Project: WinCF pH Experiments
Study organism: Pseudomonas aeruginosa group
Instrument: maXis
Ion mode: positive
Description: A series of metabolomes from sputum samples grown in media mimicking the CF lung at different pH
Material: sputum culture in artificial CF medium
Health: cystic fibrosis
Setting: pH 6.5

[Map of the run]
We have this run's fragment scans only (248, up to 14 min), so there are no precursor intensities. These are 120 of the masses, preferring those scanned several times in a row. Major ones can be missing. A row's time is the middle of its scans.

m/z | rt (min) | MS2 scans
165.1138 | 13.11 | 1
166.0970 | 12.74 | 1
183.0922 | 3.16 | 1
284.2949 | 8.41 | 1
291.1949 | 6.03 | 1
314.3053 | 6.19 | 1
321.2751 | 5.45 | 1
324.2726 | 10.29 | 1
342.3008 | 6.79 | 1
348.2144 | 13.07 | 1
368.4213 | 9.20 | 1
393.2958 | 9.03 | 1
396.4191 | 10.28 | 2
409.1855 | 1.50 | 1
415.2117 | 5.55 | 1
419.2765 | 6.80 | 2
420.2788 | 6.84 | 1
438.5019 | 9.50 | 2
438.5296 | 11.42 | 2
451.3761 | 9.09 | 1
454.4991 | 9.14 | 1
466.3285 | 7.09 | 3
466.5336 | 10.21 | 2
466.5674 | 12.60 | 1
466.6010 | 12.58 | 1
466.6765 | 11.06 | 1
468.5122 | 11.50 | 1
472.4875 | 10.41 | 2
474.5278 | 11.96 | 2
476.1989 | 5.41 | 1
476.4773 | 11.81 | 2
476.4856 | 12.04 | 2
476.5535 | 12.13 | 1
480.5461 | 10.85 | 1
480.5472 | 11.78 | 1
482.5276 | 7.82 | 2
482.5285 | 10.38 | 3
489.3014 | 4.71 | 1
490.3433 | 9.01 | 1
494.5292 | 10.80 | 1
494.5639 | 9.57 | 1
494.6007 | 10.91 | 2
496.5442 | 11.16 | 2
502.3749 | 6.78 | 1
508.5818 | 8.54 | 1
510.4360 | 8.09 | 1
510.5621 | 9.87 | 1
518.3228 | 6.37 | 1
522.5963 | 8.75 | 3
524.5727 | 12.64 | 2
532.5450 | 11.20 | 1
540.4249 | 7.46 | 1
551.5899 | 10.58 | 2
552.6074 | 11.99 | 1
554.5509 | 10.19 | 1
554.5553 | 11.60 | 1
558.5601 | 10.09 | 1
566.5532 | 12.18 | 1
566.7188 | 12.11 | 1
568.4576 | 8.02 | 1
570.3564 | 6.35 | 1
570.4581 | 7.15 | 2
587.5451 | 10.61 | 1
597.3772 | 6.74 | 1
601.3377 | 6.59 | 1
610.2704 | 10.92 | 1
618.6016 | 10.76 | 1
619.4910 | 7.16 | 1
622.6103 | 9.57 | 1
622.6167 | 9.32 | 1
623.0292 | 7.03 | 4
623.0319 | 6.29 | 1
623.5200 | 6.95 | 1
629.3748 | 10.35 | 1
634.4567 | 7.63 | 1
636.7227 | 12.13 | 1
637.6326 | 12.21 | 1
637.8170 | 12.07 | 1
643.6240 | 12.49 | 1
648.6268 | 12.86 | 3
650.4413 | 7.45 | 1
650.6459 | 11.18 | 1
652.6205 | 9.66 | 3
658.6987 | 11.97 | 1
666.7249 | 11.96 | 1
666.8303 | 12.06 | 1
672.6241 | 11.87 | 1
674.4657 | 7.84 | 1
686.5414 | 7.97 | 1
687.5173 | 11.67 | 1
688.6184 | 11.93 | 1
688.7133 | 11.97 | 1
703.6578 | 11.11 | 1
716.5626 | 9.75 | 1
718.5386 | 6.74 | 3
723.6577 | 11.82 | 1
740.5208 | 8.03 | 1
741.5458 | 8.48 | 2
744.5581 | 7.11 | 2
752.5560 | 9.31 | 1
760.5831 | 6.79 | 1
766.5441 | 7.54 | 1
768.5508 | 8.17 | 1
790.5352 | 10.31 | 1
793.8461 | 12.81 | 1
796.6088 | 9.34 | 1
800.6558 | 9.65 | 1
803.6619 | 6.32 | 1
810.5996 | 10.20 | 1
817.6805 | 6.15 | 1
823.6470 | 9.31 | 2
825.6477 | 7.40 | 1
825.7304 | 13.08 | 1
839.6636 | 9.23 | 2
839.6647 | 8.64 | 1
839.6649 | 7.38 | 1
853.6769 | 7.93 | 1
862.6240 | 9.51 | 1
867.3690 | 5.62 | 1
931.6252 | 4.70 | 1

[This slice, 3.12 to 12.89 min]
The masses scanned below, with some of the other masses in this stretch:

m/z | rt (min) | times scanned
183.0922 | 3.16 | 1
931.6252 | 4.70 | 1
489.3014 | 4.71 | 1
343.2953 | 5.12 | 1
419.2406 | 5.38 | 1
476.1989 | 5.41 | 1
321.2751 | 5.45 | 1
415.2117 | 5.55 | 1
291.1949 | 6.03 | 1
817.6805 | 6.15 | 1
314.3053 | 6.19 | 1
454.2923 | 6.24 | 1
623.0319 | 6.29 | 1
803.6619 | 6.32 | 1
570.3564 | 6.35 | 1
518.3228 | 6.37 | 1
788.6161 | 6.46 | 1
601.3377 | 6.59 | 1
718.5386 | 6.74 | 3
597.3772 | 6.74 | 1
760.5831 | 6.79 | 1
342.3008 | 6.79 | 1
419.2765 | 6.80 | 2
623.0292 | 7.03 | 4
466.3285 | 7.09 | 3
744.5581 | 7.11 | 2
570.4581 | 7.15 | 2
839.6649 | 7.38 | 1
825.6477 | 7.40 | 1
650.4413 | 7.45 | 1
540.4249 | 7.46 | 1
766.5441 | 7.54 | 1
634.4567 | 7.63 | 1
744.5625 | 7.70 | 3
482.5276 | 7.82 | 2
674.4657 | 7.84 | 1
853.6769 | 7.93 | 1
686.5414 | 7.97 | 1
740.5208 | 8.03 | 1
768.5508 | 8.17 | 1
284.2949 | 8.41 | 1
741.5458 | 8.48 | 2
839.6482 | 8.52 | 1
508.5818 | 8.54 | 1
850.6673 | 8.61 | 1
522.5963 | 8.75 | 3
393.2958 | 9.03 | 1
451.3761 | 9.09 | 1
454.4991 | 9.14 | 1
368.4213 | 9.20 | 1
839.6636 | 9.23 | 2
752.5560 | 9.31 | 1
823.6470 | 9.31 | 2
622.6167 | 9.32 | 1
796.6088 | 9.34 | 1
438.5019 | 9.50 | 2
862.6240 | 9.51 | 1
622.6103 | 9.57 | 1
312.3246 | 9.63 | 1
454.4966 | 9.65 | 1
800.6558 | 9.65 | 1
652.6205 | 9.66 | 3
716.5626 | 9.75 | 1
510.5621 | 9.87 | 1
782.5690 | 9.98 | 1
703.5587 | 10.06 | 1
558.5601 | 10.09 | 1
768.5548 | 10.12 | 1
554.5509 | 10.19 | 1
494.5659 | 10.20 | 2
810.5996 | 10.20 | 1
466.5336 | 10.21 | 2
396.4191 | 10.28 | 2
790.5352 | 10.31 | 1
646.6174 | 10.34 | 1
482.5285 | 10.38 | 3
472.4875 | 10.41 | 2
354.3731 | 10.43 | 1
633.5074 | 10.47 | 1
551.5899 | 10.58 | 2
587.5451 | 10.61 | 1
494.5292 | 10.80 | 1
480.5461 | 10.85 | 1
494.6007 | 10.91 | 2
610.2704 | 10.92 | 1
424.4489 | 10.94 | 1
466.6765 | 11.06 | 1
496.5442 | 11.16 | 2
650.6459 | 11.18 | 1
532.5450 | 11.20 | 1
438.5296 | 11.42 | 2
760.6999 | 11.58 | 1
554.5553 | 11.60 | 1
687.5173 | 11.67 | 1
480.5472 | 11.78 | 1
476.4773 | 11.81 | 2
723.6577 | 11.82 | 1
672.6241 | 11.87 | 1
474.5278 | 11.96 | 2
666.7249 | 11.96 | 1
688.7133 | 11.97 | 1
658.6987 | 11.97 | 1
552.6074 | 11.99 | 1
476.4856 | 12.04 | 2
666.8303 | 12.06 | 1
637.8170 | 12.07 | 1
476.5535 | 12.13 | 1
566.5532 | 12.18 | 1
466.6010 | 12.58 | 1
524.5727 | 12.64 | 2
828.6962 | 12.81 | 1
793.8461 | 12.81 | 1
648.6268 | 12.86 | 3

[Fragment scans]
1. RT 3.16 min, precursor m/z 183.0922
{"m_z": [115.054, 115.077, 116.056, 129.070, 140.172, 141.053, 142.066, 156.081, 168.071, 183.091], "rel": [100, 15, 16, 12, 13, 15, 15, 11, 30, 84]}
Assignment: Tentatively Harman, Cc1nccc2c1[nH]c1ccccc12 or a related isomer (C12H10N2, [M+H]+). (p = 0.61).
Possible structures for C12H10N2 [M+H]+ (probability):
- Harman, Cc1nccc2c1[nH]c1ccccc12 44%
- Marinoquinoline A, Cc1nc2ccccc2c2cc[nH]c12 5%
- Cc1[nH]ccc2c3ccccc3nc1-2 (in silico) 4%
- other 47%
Peak assignments:
- m/z 115.054 C9H7+
- m/z 129.070 C10H9+
- m/z 142.066 C10H8N+
- m/z 156.081 C11H10N+
- m/z 183.091 C12H11N2+ (precursor)

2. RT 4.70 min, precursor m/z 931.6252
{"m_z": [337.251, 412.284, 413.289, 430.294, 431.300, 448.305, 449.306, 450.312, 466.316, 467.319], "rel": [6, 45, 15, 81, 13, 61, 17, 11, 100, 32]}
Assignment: Ion formula C52H87N2O12+; adduct and structure open. (p = 1.00). Likely class: Steroids and steroid derivatives.
Peak assignments:
- m/z 337.251 C24H33O+
- m/z 412.284 C26H38NO3+
- m/z 430.294 C26H40NO4+
- m/z 448.305 C26H42NO5+
- m/z 466.316 C26H44NO6+

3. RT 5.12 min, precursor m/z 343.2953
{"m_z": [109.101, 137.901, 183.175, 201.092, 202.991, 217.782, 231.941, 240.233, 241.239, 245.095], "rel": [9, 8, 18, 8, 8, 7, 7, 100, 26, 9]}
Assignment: Ion formula C19H39N2O3+; adduct and structure open. (p = 0.98). Likely class: Carboxylic acids and derivatives.
Peak assignments:
- m/z 109.101 C8H13+
- m/z 183.175 C12H23O+
- m/z 240.233 C15H30NO+

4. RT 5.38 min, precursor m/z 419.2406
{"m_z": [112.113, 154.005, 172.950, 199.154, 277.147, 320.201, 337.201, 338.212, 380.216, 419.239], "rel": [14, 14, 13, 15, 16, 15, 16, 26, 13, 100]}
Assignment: By mass alone: 112.113 C7H14N+. No formula scored well. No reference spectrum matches.

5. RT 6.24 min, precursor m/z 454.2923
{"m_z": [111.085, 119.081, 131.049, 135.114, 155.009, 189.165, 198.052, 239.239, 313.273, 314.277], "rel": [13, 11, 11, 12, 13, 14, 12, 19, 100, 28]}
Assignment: Level 3: LPE 16:0 | C21H44NO7P | [M+H]+.
Peak assignments:
- m/z 131.049 C9H7O+
- m/z 155.009 C3H8O5P+
- m/z 189.165 C14H21+
- m/z 198.052 C5H13NO5P+
- m/z 313.273 C19H37O3+

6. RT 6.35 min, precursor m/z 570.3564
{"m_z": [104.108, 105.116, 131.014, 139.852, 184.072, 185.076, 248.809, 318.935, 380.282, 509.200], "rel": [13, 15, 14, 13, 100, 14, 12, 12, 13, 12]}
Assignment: Fragments are those of a lysophosphatidylcholine. Mass fits LPC 22:5, C30H52NO7P, as [M+H]+.
Peak assignments:
- m/z 184.072 C5H15NO4P+

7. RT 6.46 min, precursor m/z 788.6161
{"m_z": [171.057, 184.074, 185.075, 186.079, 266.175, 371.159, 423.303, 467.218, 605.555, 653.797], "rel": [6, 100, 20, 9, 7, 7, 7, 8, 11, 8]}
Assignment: Level 3: PC 36:1 | C44H86NO8P | [M+H]+.
Peak assignments:
- m/z 184.074 C5H15NO4P+
- m/z 266.175 C15H24NO3+
- m/z 371.159 C18H28O6P+
- m/z 605.555 C42H71NO+•

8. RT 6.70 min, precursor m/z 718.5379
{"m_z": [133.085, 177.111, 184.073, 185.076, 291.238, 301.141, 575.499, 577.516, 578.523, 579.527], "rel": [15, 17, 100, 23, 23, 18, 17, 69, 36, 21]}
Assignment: Ion formula C39H77NO8P+; adduct and structure open. (p = 0.99). Likely class: Glycerophospholipids.
Peak assignments:
- m/z 184.073 C5H15NO4P+
- m/z 575.499 C37H67O4+
- m/z 577.516 C37H69O4+
- m/z 578.523 C33H73NO4P+

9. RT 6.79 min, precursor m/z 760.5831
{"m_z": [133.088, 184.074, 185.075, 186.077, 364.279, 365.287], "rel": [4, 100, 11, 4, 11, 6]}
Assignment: [M+H]+ of PC 34:1, C42H82NO8P (rule-based lipid annotation).
Peak assignments:
- m/z 184.074 C5H15NO4P+

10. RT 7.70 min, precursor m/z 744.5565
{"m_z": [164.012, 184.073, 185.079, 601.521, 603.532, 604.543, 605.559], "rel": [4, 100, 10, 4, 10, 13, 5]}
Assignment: Ion formula C41H79NO8P+; adduct and structure open. (p = 1.00). Likely class: Glycerophospholipids.
Peak assignments:
- m/z 184.073 C5H15NO4P+
- m/z 601.521 C39H69O4+
- m/z 603.532 C39H71O4+
- m/z 604.543 C35H75NO4P+

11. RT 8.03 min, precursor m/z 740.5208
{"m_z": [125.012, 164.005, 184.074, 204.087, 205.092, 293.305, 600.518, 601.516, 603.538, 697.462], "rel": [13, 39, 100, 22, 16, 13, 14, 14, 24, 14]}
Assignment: Ion formula probably C41H75NO8P+. (p = 0.86). Likely class: Glycerophospholipids.
Peak assignments:
- m/z 184.074 C5H15NO4P+
- m/z 204.087 C8H14NO5+
- m/z 601.516 C39H69O4+
- m/z 603.538 C39H71O4+
- m/z 697.462 C38H68NO8P+•

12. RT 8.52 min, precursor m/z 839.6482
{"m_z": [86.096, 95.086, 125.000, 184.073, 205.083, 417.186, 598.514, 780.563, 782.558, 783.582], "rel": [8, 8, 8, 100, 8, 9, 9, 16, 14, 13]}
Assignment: Neutral losses: C4H8 to 783.582. By mass alone: 95.086 C7H11+, 86.096 C5H12N+. No formula scored well. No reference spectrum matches.

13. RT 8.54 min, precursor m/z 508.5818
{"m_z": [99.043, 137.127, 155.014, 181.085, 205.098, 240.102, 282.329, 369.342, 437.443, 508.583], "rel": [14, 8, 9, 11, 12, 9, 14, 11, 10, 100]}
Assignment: Ion formula probably C35H74N+.

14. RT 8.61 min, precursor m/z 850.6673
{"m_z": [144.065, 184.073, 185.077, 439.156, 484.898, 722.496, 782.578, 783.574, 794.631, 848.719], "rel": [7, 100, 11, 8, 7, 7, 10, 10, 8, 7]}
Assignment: Lipid: PC O-42:5 (C50H92NO7P, [M+H]+).
Peak assignments:
- m/z 144.065 C6H10NO3+
- m/z 184.073 C5H15NO4P+

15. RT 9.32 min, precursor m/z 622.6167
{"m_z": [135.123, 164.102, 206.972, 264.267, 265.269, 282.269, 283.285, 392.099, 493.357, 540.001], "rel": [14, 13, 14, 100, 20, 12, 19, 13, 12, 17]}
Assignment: Ion formula C40H80NO3+; adduct and structure open. A better scan would help confirm this.

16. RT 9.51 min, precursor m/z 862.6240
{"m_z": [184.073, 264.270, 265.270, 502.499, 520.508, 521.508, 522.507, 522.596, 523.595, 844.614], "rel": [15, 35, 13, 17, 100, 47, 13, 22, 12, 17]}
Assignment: Tentative: Hex2Cer 18:1;O2/16:0 (C46H87NO13, [M+H]+). Belongs to dihexosylceramide.
Peak assignments:
- m/z 264.270 C18H34N+
- m/z 502.499 C34H64NO+
- m/z 520.508 C34H66NO2+
- m/z 844.614 C46H86NO12+

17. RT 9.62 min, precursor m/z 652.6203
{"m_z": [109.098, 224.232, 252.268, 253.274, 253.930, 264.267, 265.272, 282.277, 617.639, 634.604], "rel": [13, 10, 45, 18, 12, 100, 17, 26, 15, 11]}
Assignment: Tentatively the lipid Cer 41:1;O3 (C41H81NO4, [M+H]+). (p = 0.64).
Peak assignments:
- m/z 252.268 C17H34N+
- m/z 264.267 C18H34N+
- m/z 282.277 C18H36NO+

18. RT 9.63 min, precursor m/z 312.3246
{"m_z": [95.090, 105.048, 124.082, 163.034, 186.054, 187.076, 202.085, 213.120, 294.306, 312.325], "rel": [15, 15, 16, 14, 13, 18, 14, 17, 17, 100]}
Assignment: Ion formula probably C20H42NO+. A better scan would help confirm this. Some main peaks are unassigned, so the spectrum may be mixed.

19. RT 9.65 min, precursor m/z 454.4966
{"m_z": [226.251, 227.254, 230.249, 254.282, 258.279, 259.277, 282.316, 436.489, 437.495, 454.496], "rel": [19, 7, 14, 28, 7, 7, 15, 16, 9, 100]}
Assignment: Ion formula probably C30H64NO+.

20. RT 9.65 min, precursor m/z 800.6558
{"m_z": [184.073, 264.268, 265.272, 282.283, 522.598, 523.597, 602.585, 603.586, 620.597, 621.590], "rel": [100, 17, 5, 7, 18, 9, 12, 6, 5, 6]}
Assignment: ether phosphatidylcholine; PC O-38:2; C46H90NO7P; [M+H]+. Sum composition; the individual chains are not resolved.
Peak assignments:
- m/z 184.073 C5H15NO4P+
- m/z 264.268 C18H34N+
- m/z 522.598 C36H76N+
- m/z 602.585 C40H76NO2+
- m/z 620.597 C40H78NO3+

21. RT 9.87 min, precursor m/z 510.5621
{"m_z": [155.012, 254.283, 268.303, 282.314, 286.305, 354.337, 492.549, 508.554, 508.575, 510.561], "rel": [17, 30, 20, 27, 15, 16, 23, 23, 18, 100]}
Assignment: Ion formula probably C34H72NO+.

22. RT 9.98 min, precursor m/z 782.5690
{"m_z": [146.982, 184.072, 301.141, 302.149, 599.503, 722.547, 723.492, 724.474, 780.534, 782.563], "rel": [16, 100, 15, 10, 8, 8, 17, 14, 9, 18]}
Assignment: Probably PC 36:4, C44H80NO8P, as [M+H]+. (p = 0.90).
Peak assignments:
- m/z 184.072 C5H15NO4P+
- m/z 301.141 C11H26O7P+
- m/z 599.503 C39H67O4+
- m/z 722.547 C42H77NO6P+
- m/z 723.492 C41H72O8P+
- m/z 782.563 C44H81NO8P+ (precursor)

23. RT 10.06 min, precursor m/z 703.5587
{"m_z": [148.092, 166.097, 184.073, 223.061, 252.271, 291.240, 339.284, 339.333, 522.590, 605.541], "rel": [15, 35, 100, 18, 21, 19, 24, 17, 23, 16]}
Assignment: By mass alone: 166.097 C8H12N3O+. No formula scored well. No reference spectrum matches.

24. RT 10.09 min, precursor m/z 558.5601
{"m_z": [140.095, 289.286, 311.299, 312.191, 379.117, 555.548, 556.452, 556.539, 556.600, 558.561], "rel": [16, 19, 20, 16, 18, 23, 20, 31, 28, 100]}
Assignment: Ion formula probably C36H73NNaO+. Another ion of the same compound would help confirm this. Some main peaks are unassigned, so the spectrum may be mixed.

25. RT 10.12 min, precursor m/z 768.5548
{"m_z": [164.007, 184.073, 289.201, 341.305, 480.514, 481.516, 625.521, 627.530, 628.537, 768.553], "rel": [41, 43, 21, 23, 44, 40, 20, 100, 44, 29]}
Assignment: Ion formula probably C43H79NO8P+. (p = 0.87). Likely class: Glycerophospholipids.
Peak assignments:
- m/z 184.073 C5H15NO4P+
- m/z 289.201 C15H29O5+
- m/z 341.305 C21H41O3+
- m/z 480.514 C32H66NO+
- m/z 625.521 C41H69O4+
- m/z 627.530 C41H71O4+
- m/z 768.553 C43H79NO8P+ (precursor)

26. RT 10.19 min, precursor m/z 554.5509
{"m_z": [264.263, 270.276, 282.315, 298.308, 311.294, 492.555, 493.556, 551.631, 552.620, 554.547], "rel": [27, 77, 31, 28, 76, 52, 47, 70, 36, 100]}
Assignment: Ion formula probably C35H72NO3+. A better scan would help confirm this. Some main peaks are unassigned, so the spectrum may be mixed.

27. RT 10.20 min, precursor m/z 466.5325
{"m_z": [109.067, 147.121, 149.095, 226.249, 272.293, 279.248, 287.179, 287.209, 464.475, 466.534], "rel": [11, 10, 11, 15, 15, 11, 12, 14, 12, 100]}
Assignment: Ion formula probably C32H68N+. A better scan would help confirm this. Some main peaks are unassigned, so the spectrum may be mixed.

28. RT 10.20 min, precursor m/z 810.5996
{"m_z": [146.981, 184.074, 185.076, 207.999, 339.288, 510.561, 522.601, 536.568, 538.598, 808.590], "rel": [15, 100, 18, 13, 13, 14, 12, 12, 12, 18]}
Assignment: Probably PC 38:4, C46H84NO8P, as [M+H]+. (p = 0.74).
Peak assignments:
- m/z 184.074 C5H15NO4P+
- m/z 339.288 C21H39O3+
- m/z 510.561 C34H72NO+

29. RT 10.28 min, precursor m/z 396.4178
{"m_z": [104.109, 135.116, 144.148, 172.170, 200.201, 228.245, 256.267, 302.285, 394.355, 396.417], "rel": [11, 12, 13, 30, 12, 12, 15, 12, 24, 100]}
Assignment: Ion formula probably C26H54NO+. A better scan would help confirm this.

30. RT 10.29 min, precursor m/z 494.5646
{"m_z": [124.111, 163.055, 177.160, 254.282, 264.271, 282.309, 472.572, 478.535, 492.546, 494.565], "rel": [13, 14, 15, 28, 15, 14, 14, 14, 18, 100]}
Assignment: Ion formula probably C34H72N+. A better scan would help confirm this. Some main peaks are unassigned, so the spectrum may be mixed.

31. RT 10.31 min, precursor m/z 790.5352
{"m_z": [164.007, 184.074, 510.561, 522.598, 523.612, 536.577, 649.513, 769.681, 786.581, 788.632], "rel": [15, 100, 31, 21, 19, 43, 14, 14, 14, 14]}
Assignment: Ion formula probably C45H77NO8P+.

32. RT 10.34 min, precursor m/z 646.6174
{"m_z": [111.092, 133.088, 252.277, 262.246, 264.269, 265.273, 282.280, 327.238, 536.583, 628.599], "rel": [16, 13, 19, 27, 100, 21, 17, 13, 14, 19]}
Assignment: Ion formula probably C42H80NO3+. A better scan would help confirm this.

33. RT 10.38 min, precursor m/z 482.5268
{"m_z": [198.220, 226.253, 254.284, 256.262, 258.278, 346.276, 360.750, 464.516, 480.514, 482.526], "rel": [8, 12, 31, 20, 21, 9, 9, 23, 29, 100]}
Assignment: Ion formula probably C32H68NO+. A better scan would help confirm this.

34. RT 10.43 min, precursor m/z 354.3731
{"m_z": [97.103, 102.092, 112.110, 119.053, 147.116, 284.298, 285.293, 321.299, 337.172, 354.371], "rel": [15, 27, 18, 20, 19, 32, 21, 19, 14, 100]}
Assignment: Ion formula C23H48NO+; adduct and structure open. A better scan would help confirm this. Some main peaks are unassigned, so the spectrum may be mixed.

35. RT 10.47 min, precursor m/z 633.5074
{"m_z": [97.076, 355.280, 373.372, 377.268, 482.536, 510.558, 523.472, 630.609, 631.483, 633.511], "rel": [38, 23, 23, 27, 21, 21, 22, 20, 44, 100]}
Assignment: Ion formula probably C37H70NaO6+.

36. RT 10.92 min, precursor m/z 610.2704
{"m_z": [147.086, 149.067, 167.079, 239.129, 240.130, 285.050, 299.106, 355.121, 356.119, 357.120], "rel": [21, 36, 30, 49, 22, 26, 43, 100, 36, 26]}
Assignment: Ranked ion formulas (unconfirmed): C34H39F3N3O2S+ 0.30. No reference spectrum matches.

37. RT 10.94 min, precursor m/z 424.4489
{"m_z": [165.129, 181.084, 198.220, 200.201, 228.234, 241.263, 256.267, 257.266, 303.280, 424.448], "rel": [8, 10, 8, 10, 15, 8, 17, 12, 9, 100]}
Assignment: Ion formula probably C28H58NO+. A better scan would help confirm this.

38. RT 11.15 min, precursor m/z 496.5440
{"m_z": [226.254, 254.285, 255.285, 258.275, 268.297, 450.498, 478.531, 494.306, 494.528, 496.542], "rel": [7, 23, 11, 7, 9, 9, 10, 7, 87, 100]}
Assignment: Ion formula probably C33H70NO+.

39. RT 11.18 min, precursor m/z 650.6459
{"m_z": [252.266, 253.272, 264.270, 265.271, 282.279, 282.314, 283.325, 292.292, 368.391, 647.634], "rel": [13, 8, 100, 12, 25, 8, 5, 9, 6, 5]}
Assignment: [M+H]+ of Cer 18:1;O2/24:0, C42H83NO3 (rule-based lipid annotation). Double-bond positions are not determined.
Peak assignments:
- m/z 264.270 C18H34N+
- m/z 282.279 C18H36NO+
- m/z 282.314 C19H40N+

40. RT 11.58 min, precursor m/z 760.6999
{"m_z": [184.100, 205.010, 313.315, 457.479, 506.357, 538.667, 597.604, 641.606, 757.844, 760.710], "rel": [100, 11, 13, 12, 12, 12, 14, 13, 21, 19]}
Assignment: No formula scored well. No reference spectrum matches.

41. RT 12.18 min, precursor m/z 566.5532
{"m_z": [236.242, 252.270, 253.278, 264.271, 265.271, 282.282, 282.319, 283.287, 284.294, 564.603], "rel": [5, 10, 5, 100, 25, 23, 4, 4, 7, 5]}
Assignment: Ion formula C36H72NO3+; adduct and structure open. A better scan would help confirm this.

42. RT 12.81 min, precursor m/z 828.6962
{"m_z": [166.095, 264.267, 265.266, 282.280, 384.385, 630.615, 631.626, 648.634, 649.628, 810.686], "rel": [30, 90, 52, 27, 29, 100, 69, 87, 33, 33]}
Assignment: Probably HexCer 42:1;O3, C48H93NO9, as [M+H]+. (p = 0.74).
Peak assignments:
- m/z 264.267 C18H34N+
- m/z 282.280 C18H36NO+
- m/z 384.385 C24H50NO2+
- m/z 630.615 C42H80NO2+
- m/z 649.628 C46H81O+

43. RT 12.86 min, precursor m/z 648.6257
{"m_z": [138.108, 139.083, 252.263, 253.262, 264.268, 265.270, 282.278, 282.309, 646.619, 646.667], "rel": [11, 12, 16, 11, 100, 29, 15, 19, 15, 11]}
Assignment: Cer 18:1;O2/24:1, C42H81NO3, [M+H]+; ceramide by its class-specific fragments.
Peak assignments:
- m/z 264.268 C18H34N+
- m/z 282.278 C18H36NO+

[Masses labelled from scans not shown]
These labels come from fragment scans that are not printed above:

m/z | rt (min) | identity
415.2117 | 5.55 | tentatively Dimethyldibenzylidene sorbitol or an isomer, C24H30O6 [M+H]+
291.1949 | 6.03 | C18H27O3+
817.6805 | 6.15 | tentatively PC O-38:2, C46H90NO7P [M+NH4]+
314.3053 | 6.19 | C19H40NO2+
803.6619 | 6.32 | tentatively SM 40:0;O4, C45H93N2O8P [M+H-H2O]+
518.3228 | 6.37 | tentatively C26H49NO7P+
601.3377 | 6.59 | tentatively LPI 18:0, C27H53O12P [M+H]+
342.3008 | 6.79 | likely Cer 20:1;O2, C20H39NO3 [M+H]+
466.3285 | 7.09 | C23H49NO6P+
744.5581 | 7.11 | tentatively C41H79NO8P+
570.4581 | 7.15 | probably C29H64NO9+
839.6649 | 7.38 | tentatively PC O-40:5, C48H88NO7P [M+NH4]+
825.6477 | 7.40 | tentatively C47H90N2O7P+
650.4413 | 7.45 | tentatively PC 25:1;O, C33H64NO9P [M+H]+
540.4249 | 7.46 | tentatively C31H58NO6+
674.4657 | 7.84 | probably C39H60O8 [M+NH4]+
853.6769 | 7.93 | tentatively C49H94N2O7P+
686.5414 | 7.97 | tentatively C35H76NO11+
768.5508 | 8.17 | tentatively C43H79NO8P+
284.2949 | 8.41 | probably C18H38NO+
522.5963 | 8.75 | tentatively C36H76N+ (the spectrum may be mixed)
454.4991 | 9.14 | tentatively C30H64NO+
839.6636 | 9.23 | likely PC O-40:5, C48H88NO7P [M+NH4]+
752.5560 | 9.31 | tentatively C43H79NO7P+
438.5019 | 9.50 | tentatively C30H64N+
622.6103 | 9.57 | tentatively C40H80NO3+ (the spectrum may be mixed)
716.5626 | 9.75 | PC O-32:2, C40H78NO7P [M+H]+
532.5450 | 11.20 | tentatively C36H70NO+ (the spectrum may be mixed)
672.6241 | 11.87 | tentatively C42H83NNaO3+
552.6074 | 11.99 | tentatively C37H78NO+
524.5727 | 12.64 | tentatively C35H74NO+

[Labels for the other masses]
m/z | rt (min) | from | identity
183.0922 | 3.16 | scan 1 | tentatively Harman or an isomer, C12H10N2 [M+H]+
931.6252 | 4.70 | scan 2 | C52H87N2O12+
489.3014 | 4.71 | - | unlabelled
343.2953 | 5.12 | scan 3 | C19H39N2O3+
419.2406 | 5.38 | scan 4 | unlabelled
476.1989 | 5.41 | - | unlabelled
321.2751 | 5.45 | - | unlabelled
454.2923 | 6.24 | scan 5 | LPE 16:0, C21H44NO7P [M+H]+
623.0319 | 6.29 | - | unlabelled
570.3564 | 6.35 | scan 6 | LPC 22:5, C30H52NO7P [M+H]+
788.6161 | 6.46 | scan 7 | PC 36:1, C44H86NO8P [M+H]+
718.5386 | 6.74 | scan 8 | C39H77NO8P+
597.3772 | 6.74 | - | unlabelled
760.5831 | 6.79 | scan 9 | PC 34:1, C42H82NO8P [M+H]+
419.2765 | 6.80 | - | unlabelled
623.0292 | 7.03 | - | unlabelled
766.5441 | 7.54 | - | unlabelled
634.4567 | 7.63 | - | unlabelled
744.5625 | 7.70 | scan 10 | C41H79NO8P+
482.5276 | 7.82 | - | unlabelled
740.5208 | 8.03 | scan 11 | tentatively C41H75NO8P+
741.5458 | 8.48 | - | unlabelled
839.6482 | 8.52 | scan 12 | unlabelled
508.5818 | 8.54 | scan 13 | tentatively C35H74N+
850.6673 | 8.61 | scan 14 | PC O-42:5, C50H92NO7P [M+H]+
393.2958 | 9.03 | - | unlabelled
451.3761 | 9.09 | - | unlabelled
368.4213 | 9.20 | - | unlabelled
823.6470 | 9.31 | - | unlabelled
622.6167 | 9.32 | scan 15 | probably C40H80NO3+
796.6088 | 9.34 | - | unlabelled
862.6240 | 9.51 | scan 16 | tentatively Hex2Cer 18:1;O2/16:0 or an isomer, C46H87NO13 [M+H]+
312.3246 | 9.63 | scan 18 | tentatively C20H42NO+ (the spectrum may be mixed)
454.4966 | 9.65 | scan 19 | tentatively C30H64NO+
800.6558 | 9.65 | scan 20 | PC O-38:2, C46H90NO7P [M+H]+
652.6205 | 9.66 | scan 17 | tentatively Cer 41:1;O3, C41H81NO4 [M+H]+
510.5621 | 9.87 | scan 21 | tentatively C34H72NO+
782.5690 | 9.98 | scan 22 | likely PC 36:4, C44H80NO8P [M+H]+
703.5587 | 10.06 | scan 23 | unlabelled
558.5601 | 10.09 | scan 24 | tentatively C36H73NNaO+ (the spectrum may be mixed)
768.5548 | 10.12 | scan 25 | tentatively C43H79NO8P+
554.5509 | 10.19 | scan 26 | tentatively C35H72NO3+ (the spectrum may be mixed)
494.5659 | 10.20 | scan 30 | tentatively C34H72N+ (the spectrum may be mixed)
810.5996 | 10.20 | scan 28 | likely PC 38:4, C46H84NO8P [M+H]+
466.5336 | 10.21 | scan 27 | tentatively C32H68N+ (the spectrum may be mixed)
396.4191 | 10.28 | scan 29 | tentatively C26H54NO+
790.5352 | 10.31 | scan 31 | tentatively C45H77NO8P+
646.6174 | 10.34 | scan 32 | tentatively C42H80NO3+
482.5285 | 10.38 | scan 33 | tentatively C32H68NO+
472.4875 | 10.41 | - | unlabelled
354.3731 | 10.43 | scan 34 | probably C23H48NO+ (the spectrum may be mixed)
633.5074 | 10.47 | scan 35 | tentatively C37H70NaO6+
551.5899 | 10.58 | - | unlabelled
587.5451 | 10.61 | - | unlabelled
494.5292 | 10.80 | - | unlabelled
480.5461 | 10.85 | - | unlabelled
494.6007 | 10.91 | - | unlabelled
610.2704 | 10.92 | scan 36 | unlabelled
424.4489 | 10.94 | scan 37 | tentatively C28H58NO+
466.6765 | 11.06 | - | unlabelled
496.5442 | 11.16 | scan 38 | tentatively C33H70NO+
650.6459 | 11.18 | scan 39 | Cer 18:1;O2/24:0, C42H83NO3 [M+H]+
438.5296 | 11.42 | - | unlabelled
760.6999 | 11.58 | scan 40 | unlabelled
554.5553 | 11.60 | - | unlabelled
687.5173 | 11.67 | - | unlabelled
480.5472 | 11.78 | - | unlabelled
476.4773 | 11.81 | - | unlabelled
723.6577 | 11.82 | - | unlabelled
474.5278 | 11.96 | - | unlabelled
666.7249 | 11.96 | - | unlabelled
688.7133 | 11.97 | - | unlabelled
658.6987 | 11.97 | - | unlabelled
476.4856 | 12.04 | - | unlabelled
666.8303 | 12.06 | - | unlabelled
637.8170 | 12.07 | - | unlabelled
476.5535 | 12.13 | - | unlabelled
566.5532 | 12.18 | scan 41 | probably C36H72NO3+
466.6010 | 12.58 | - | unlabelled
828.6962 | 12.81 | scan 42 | likely HexCer 42:1;O3, C48H93NO9 [M+H]+
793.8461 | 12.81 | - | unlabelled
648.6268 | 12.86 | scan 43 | Cer 18:1;O2/24:1, C42H81NO3 [M+H]+